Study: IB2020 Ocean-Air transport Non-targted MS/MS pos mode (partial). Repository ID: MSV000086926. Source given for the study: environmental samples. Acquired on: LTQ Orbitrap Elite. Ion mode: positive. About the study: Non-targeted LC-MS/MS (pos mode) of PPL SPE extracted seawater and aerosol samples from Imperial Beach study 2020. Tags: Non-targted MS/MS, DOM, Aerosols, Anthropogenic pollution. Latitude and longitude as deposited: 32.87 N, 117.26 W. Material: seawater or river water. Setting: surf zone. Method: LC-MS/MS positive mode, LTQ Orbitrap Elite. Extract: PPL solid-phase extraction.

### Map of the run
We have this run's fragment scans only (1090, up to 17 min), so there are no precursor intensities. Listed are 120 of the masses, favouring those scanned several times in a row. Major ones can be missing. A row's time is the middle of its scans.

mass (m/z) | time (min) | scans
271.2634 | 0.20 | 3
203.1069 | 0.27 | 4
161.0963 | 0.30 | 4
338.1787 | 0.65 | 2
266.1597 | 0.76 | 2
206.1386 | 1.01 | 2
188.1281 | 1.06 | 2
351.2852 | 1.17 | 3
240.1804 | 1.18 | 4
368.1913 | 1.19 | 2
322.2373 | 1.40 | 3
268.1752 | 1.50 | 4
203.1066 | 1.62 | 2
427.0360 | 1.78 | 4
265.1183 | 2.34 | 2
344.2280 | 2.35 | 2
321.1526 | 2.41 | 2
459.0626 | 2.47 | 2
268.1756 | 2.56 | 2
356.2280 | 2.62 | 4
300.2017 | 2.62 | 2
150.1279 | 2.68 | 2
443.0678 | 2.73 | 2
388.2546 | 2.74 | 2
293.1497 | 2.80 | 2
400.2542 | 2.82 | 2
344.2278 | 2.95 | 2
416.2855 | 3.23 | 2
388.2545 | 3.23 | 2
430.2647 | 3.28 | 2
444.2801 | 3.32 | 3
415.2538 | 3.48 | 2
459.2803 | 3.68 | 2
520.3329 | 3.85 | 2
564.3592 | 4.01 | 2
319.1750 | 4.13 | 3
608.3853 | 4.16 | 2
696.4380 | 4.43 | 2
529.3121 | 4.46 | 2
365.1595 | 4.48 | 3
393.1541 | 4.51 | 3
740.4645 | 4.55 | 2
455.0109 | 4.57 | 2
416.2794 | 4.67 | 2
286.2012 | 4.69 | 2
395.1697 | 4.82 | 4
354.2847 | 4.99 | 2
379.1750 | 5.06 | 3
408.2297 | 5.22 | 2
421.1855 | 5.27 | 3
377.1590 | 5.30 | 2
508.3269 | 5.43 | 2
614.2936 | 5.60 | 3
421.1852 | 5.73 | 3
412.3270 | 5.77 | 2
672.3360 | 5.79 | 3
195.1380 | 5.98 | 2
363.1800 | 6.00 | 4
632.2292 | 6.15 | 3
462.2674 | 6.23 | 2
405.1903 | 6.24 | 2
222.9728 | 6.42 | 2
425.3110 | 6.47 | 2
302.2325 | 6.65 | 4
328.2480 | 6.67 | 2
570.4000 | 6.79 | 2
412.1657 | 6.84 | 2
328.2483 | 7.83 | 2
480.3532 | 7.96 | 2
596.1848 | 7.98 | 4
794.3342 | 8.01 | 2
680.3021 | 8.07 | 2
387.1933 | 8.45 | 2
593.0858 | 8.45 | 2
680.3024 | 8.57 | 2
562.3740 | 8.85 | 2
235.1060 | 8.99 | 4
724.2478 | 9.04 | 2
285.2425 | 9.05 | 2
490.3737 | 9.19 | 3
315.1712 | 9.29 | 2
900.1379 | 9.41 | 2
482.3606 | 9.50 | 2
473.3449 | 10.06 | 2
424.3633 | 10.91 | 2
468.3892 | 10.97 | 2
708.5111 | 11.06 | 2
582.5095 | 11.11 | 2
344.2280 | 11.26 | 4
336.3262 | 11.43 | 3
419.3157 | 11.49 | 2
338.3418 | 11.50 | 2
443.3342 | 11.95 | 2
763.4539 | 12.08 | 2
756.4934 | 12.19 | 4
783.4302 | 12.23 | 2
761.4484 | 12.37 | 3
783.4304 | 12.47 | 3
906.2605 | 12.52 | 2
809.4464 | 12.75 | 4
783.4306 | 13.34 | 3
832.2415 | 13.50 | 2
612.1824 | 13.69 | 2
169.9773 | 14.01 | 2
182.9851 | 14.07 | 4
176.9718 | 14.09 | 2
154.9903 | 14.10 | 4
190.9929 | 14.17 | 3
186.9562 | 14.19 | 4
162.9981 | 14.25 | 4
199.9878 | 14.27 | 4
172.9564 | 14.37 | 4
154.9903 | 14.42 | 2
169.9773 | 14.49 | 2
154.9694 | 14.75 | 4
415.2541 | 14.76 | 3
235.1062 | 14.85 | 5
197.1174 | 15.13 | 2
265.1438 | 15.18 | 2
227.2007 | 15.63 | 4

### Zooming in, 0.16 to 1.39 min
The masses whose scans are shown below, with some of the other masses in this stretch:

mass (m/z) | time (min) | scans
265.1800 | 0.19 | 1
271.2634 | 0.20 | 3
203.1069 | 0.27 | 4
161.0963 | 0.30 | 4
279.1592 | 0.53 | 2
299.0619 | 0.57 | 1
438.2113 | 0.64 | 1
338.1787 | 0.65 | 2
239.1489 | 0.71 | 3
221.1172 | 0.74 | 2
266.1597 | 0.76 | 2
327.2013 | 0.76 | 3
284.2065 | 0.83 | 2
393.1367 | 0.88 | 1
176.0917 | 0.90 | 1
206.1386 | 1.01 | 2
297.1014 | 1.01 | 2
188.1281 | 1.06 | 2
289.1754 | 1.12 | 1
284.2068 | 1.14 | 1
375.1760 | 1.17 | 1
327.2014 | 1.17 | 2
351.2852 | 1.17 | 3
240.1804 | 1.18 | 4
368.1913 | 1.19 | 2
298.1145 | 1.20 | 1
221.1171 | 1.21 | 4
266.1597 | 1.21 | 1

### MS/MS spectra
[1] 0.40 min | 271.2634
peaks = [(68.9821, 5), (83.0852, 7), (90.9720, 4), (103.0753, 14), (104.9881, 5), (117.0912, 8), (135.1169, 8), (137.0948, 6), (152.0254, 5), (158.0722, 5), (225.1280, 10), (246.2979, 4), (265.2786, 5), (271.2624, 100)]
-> Likely formula C17H34O2 ([M+H]+, ion C17H35O2+).

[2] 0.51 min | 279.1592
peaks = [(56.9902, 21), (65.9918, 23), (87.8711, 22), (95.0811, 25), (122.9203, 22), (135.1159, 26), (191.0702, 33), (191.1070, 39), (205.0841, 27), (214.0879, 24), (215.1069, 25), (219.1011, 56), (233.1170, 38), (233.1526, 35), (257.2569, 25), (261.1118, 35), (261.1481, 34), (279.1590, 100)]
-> The ion is C16H23O4+.

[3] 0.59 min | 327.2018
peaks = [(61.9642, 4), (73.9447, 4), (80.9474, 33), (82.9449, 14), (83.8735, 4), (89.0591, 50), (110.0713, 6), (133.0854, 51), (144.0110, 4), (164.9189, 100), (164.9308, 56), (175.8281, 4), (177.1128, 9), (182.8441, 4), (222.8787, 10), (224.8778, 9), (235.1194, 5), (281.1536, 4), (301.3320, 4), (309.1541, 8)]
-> The ion is C14H31O8+. Some main peaks are unassigned, so the spectrum may be mixed.

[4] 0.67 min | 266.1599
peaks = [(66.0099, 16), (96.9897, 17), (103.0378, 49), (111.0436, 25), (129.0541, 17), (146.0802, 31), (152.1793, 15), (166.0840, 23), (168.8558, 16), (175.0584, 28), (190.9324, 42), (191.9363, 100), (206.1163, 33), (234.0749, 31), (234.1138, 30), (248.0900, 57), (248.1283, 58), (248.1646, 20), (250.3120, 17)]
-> Low-mass fragments fit 146.0802 C6H12NO3+. No confident formula. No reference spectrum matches.

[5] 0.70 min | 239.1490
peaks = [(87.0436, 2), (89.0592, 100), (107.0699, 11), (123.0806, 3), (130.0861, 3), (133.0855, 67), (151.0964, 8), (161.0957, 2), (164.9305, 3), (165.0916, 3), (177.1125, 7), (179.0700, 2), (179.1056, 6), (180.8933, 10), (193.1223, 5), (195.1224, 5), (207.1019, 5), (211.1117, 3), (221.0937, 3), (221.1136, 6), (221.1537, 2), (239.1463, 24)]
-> [M+H]+ of C10H22O6; probably pentaethylene glycol, OCCOCCOCCOCCOCCO or a near isomer.
Ranked candidates for C10H22O6 [M+H]+: pentaethylene glycol, OCCOCCOCCOCCOCCO, p=0.49 | something else, p=0.51
Peak assignments: 89.0592: C4H9O2+ loss of C6H14O4 | 107.0699: C4H11O3+ loss of C6H12O3 | 133.0855: C6H13O3+ loss of C4H10O3 | 151.0964: C6H15O4+ loss of C4H8O2 | 195.1224: C8H19O5+ loss of C2H4O | 239.1463: C10H23O6+ precursor

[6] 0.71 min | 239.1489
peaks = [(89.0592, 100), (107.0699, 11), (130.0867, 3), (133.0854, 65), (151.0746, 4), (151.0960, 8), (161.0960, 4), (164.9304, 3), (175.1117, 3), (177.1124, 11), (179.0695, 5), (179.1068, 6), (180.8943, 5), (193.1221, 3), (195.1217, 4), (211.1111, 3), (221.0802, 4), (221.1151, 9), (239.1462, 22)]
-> [M+H]+ of C10H22O6; probably pentaethylene glycol, OCCOCCOCCOCCOCCO or a near isomer.
Ranked candidates for C10H22O6 [M+H]+: pentaethylene glycol, OCCOCCOCCOCCOCCO, p=0.49 | something else, p=0.51
Peak assignments: 89.0592: C4H9O2+ loss of C6H14O4 | 107.0699: C4H11O3+ loss of C6H12O3 | 133.0854: C6H13O3+ loss of C4H10O3 | 151.0960: C6H15O4+ loss of C4H8O2 | 195.1217: C8H19O5+ loss of C2H4O | 239.1462: C10H23O6+ precursor

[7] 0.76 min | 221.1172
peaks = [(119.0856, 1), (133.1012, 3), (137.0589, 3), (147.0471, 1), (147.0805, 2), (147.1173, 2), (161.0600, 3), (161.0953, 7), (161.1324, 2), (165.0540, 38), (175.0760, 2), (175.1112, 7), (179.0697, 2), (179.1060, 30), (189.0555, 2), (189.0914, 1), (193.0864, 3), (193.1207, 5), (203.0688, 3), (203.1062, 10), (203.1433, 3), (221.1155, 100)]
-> Likely formula C13H16O3 ([M+H]+, ion C13H17O3+).
Peak assignments: 133.1012: C10H13+ loss of C3H4O3 | 137.0589: C8H9O2+ loss of C5H8O | 147.0805: C10H11O+ loss of C3H6O2 | 161.0600: C10H9O2+ loss of C3H8O | 161.0953: C11H13O+ loss of C2H4O2 | 165.0540: C9H9O3+ loss of C4H8 | 175.1112: C12H15O+ loss of CH2O2 | 179.0697: C10H11O3+ loss of C3H6 | 179.1060: C11H15O2+ loss of C2H2O | 193.1207: C12H17O2+ loss of CO | 203.1062: C13H15O2+ loss of H2O | 221.1155: C13H17O3+ precursor

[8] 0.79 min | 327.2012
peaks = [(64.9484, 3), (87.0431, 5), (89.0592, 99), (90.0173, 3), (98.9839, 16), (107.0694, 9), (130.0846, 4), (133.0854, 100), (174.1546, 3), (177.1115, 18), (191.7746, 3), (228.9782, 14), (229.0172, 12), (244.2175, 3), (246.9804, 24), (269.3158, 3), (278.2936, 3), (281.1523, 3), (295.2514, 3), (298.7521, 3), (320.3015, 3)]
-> Tentatively heptaethylene glycol, OCCOCCOCCOCCOCCOCCOCCO (C14H30O8, [M+H]+). This scan alone may not settle the call.
Ranked candidates for C14H30O8 [M+H]+: heptaethylene glycol, OCCOCCOCCOCCOCCOCCOCCO, p=0.57 | something else, p=0.43
Peak assignments: 87.0431: C4H7O2+ | 89.0592: C4H9O2+ | 107.0694: C4H11O3+ | 133.0854: C6H13O3+ loss of C8H18O5 | 177.1115: C8H17O4+ loss of C6H14O4

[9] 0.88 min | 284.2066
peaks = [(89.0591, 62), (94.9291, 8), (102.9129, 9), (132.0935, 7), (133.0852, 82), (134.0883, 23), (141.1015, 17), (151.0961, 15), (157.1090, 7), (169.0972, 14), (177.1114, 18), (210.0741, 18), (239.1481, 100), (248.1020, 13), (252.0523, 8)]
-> Likely formula C12H26O6 ([M+NH4]+, ion C12H30NO6+). This scan alone may not settle the call.
Ranked candidates for C12H26O6 [M+NH4]+: 3,6,9,12,15-Pentaoxaheptadecan-1-ol, CCOCCOCCOCCOCCOCCO, p=0.44 | something else, p=0.56
Peak assignments: 89.0591: C4H9O2+ | 133.0852: C6H13O3+ | 151.0961: C6H15O4+ loss of C6H15NO2 | 239.1481: C10H23O6+ loss of C2H7N

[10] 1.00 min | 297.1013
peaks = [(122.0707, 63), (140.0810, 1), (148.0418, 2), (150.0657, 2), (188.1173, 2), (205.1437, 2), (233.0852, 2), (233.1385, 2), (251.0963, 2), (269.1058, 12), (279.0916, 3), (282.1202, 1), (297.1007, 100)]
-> The ion is C12H17N4O3S+.
Peak assignments: 122.0707: C6H8N3+ loss of C6H9NO3S | 269.1058: C11H17N4O2S+ loss of CO | 297.1007: C12H17N4O3S+ precursor

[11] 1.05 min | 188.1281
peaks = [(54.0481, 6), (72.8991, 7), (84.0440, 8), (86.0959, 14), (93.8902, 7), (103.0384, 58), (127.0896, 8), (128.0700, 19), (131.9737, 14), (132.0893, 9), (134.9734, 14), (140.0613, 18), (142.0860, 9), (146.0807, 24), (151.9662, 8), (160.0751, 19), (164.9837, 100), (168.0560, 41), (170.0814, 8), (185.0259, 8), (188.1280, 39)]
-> Tentative composition C9H18NO3+.

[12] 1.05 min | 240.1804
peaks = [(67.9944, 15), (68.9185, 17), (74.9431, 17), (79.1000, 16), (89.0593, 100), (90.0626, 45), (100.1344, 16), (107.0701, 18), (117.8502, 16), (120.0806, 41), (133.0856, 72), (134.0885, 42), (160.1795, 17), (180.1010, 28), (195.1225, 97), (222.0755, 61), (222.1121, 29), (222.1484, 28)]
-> The ion is C10H26NO5+. This scan alone may not settle the call.

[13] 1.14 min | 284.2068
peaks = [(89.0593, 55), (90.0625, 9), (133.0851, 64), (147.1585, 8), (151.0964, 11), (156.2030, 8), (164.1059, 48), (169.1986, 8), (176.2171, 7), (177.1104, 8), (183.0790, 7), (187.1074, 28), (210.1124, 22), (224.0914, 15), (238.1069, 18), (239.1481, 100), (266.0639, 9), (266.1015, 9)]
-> Likely formula C12H26O6 ([M+NH4]+, ion C12H30NO6+). Likely class: Organooxygen compounds. This scan alone may not settle the call.
Ranked candidates for C12H26O6 [M+NH4]+: 3,6,9,12,15-Pentaoxaheptadecan-1-ol, CCOCCOCCOCCOCCOCCO, p=0.49 | something else, p=0.51
Peak assignments: 89.0593: C4H9O2+ | 133.0851: C6H13O3+ | 151.0964: C6H15O4+ loss of C6H15NO2 | 239.1481: C10H23O6+ loss of C2H7N

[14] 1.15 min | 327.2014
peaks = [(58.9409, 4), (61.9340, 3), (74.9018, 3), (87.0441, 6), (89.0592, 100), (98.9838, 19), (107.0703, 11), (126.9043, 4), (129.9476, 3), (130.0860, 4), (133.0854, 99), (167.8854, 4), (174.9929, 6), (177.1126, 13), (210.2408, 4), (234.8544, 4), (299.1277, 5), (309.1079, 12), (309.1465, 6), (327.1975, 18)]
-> Likely heptaethylene glycol, OCCOCCOCCOCCOCCOCCOCCO (C14H30O8, [M+H]+). This scan alone may not settle the call.
Ranked candidates for C14H30O8 [M+H]+: heptaethylene glycol, OCCOCCOCCOCCOCCOCCOCCO, p=0.81 | something else, p=0.19
Peak assignments: 87.0441: C4H7O2+ | 89.0592: C4H9O2+ (*CCOCCO) | 107.0703: C4H11O3+ (*OCCOCCO) | 133.0854: C6H13O3+ (*CCOCCOCCO) | 327.1975: C14H31O8+ precursor

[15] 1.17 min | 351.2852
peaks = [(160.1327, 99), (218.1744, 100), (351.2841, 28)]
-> Tentatively CC(O)COC(C)CN(CCN(CC(C)O)CC(C)O)CC(C)O (C17H38N2O5, [M+H]+).
Ranked candidates for C17H38N2O5 [M+H]+: CC(O)COC(C)CN(CCN(CC(C)O)CC(C)O)CC(C)O, p=0.62 | something else, p=0.38
Peak assignments: 160.1327: C8H18NO2+ loss of C9H21NO3 | 218.1744: C11H24NO3+ loss of C6H15NO2 | 351.2841: C17H39N2O5+ precursor

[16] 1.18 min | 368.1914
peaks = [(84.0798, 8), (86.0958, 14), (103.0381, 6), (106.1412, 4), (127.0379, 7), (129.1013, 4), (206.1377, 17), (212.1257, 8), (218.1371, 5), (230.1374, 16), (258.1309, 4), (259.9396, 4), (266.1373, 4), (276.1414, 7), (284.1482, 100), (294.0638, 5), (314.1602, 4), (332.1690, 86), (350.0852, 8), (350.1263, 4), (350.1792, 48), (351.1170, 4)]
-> Likely formula C15H29NO9 ([M+H]+, ion C15H30NO9+).
Peak assignments: 84.0798: C5H10N+ | 86.0958: C5H12N+ | 103.0381: C4H7O3+ | 127.0379: C6H7O3+ | 206.1377: C9H20NO4+ loss of C6H10O5 | 218.1371: C10H20NO4+ loss of C5H10O5 | 230.1374: C11H20NO4+ loss of C4H10O5 | 284.1482: C14H22NO5+ | 332.1690: C15H26NO7+ loss of 2 H2O | 350.1792: C15H28NO8+ loss of H2O

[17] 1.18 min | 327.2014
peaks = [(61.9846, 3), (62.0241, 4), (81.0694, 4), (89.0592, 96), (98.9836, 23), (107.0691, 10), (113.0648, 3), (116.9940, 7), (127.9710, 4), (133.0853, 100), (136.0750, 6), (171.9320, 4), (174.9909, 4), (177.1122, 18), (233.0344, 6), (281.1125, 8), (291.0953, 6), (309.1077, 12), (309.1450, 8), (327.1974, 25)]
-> Likely heptaethylene glycol, OCCOCCOCCOCCOCCOCCOCCO (C14H30O8, [M+H]+). Likely class: Organooxygen compounds. This scan alone may not settle the call.
Ranked candidates for C14H30O8 [M+H]+: heptaethylene glycol, OCCOCCOCCOCCOCCOCCOCCO, p=0.81 | something else, p=0.19
Peak assignments: 89.0592: C4H9O2+ (*CCOCCO) | 107.0691: C4H11O3+ (*OCCOCCO) | 133.0853: C6H13O3+ (*CCOCCOCCO) | 177.1122: C8H17O4+ (*CCOCCOCCOCCO) | 327.1974: C14H31O8+ precursor

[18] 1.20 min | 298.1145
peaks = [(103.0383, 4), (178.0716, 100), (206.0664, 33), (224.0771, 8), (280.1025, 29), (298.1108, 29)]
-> The ion is C11H16N5O5+.
Peak assignments: 103.0383: C4H7O3+ loss of C7H9N5O2 | 178.0716: C7H8N5O+ loss of C4H8O4 | 206.0664: C8H8N5O2+ loss of C3H8O3 | 224.0771: C8H10N5O3+ loss of C3H6O2 | 280.1025: C11H14N5O4+ loss of H2O | 298.1108: C11H16N5O5+ precursor

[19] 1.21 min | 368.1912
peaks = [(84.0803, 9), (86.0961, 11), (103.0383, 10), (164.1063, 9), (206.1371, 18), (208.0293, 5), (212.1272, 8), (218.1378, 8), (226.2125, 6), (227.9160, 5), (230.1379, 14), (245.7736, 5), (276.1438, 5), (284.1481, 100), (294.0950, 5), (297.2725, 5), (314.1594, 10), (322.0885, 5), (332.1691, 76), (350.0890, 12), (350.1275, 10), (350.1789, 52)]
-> Likely formula C15H29NO9 ([M+H]+, ion C15H30NO9+).
Peak assignments: 84.0803: C5H10N+ | 86.0961: C5H12N+ | 103.0383: C4H7O3+ | 164.1063: C10H14NO+ | 206.1371: C9H20NO4+ loss of C6H10O5 | 218.1378: C10H20NO4+ loss of C5H10O5 | 230.1379: C11H20NO4+ loss of C4H10O5 | 276.1438: C12H22NO6+ loss of C3H8O3 | 284.1481: C14H22NO5+ | 314.1594: C15H24NO6+ loss of 3 H2O | 332.1691: C15H26NO7+ loss of 2 H2O | 350.1789: C15H28NO8+ loss of H2O

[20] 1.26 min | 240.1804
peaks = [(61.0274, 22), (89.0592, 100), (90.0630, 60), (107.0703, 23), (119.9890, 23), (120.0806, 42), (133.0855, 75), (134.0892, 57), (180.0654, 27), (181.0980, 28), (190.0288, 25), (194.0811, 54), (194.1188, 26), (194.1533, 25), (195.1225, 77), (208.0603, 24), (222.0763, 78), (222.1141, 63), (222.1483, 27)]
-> Tentative composition C10H26NO5+.

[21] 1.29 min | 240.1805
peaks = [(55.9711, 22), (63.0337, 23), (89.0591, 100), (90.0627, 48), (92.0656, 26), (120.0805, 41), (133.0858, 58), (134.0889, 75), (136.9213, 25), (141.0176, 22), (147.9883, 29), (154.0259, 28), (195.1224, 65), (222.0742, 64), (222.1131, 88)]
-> The ion is C10H26NO5+. This scan alone may not settle the call.

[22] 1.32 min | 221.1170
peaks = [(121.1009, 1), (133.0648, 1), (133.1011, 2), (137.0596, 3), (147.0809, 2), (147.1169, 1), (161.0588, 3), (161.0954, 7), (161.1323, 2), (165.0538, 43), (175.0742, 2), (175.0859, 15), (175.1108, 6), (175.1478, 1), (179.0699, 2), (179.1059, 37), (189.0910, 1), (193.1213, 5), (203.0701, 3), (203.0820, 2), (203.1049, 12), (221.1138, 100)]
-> Neutral losses: H2O to 203.1049, C2H2O to 179.1059, C4H8 to 165.0538, C2H4O2 to 161.0954. Low-mass fragments fit 137.0596 C8H9O2+. No confident formula. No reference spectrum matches.

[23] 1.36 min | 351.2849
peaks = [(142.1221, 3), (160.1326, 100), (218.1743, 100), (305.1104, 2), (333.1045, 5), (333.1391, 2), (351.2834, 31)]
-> Tentatively CC(O)COC(C)CN(CCN(CC(C)O)CC(C)O)CC(C)O (C17H38N2O5, [M+H]+).
Ranked candidates for C17H38N2O5 [M+H]+: CC(O)COC(C)CN(CCN(CC(C)O)CC(C)O)CC(C)O, p=0.62 | something else, p=0.38
Peak assignments: 160.1326: C8H18NO2+ loss of C9H21NO3 | 218.1743: C11H24NO3+ loss of C6H15NO2 | 351.2834: C17H39N2O5+ precursor

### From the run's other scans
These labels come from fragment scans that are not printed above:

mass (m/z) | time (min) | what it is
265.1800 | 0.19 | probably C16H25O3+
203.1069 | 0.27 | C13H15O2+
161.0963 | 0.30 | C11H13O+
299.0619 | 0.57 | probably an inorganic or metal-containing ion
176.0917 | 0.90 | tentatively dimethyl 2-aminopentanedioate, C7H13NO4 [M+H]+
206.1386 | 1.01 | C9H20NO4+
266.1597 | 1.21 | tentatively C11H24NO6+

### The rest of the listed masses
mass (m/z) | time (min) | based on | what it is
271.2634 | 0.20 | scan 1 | probably C17H34O2 [M+H]+
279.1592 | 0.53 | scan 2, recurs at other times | probably C16H23O4+ (perhaps background, or a peak's tail)
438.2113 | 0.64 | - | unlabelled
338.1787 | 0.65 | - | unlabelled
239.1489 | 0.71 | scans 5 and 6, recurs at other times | likely pentaethylene glycol or an isomer, C10H22O6 [M+H]+, usually a lab contaminant (perhaps background, or a peak's tail)
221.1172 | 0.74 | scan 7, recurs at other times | probably C13H16O3 [M+H]+ (perhaps background, or a peak's tail)
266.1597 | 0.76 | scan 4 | unlabelled
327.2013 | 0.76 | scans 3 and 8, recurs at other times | tentatively heptaethylene glycol, C14H30O8 [M+H]+, usually a lab contaminant (perhaps background, or a peak's tail)
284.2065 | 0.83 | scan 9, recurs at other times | probably C12H26O6 [M+NH4]+ (perhaps background, or a peak's tail)
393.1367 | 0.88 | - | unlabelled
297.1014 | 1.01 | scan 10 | C12H17N4O3S+
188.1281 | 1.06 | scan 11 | tentatively C9H18NO3+
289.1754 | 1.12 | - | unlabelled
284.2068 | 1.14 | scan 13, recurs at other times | probably C12H26O6 [M+NH4]+ (perhaps background, or a peak's tail)
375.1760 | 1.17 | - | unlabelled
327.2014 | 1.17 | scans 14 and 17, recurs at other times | likely heptaethylene glycol, C14H30O8 [M+H]+, usually a lab contaminant (perhaps background, or a peak's tail)
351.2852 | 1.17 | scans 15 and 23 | tentatively CC(O)COC(C)CN(CCN(CC(C)O)CC(C)O)CC(C)O, C17H38N2O5 [M+H]+, usually a lab contaminant
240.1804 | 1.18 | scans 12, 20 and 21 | probably C10H26NO5+
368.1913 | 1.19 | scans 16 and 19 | probably C15H29NO9 [M+H]+
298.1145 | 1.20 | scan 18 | C11H16N5O5+
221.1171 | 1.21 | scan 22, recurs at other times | unlabelled (perhaps background, or a peak's tail)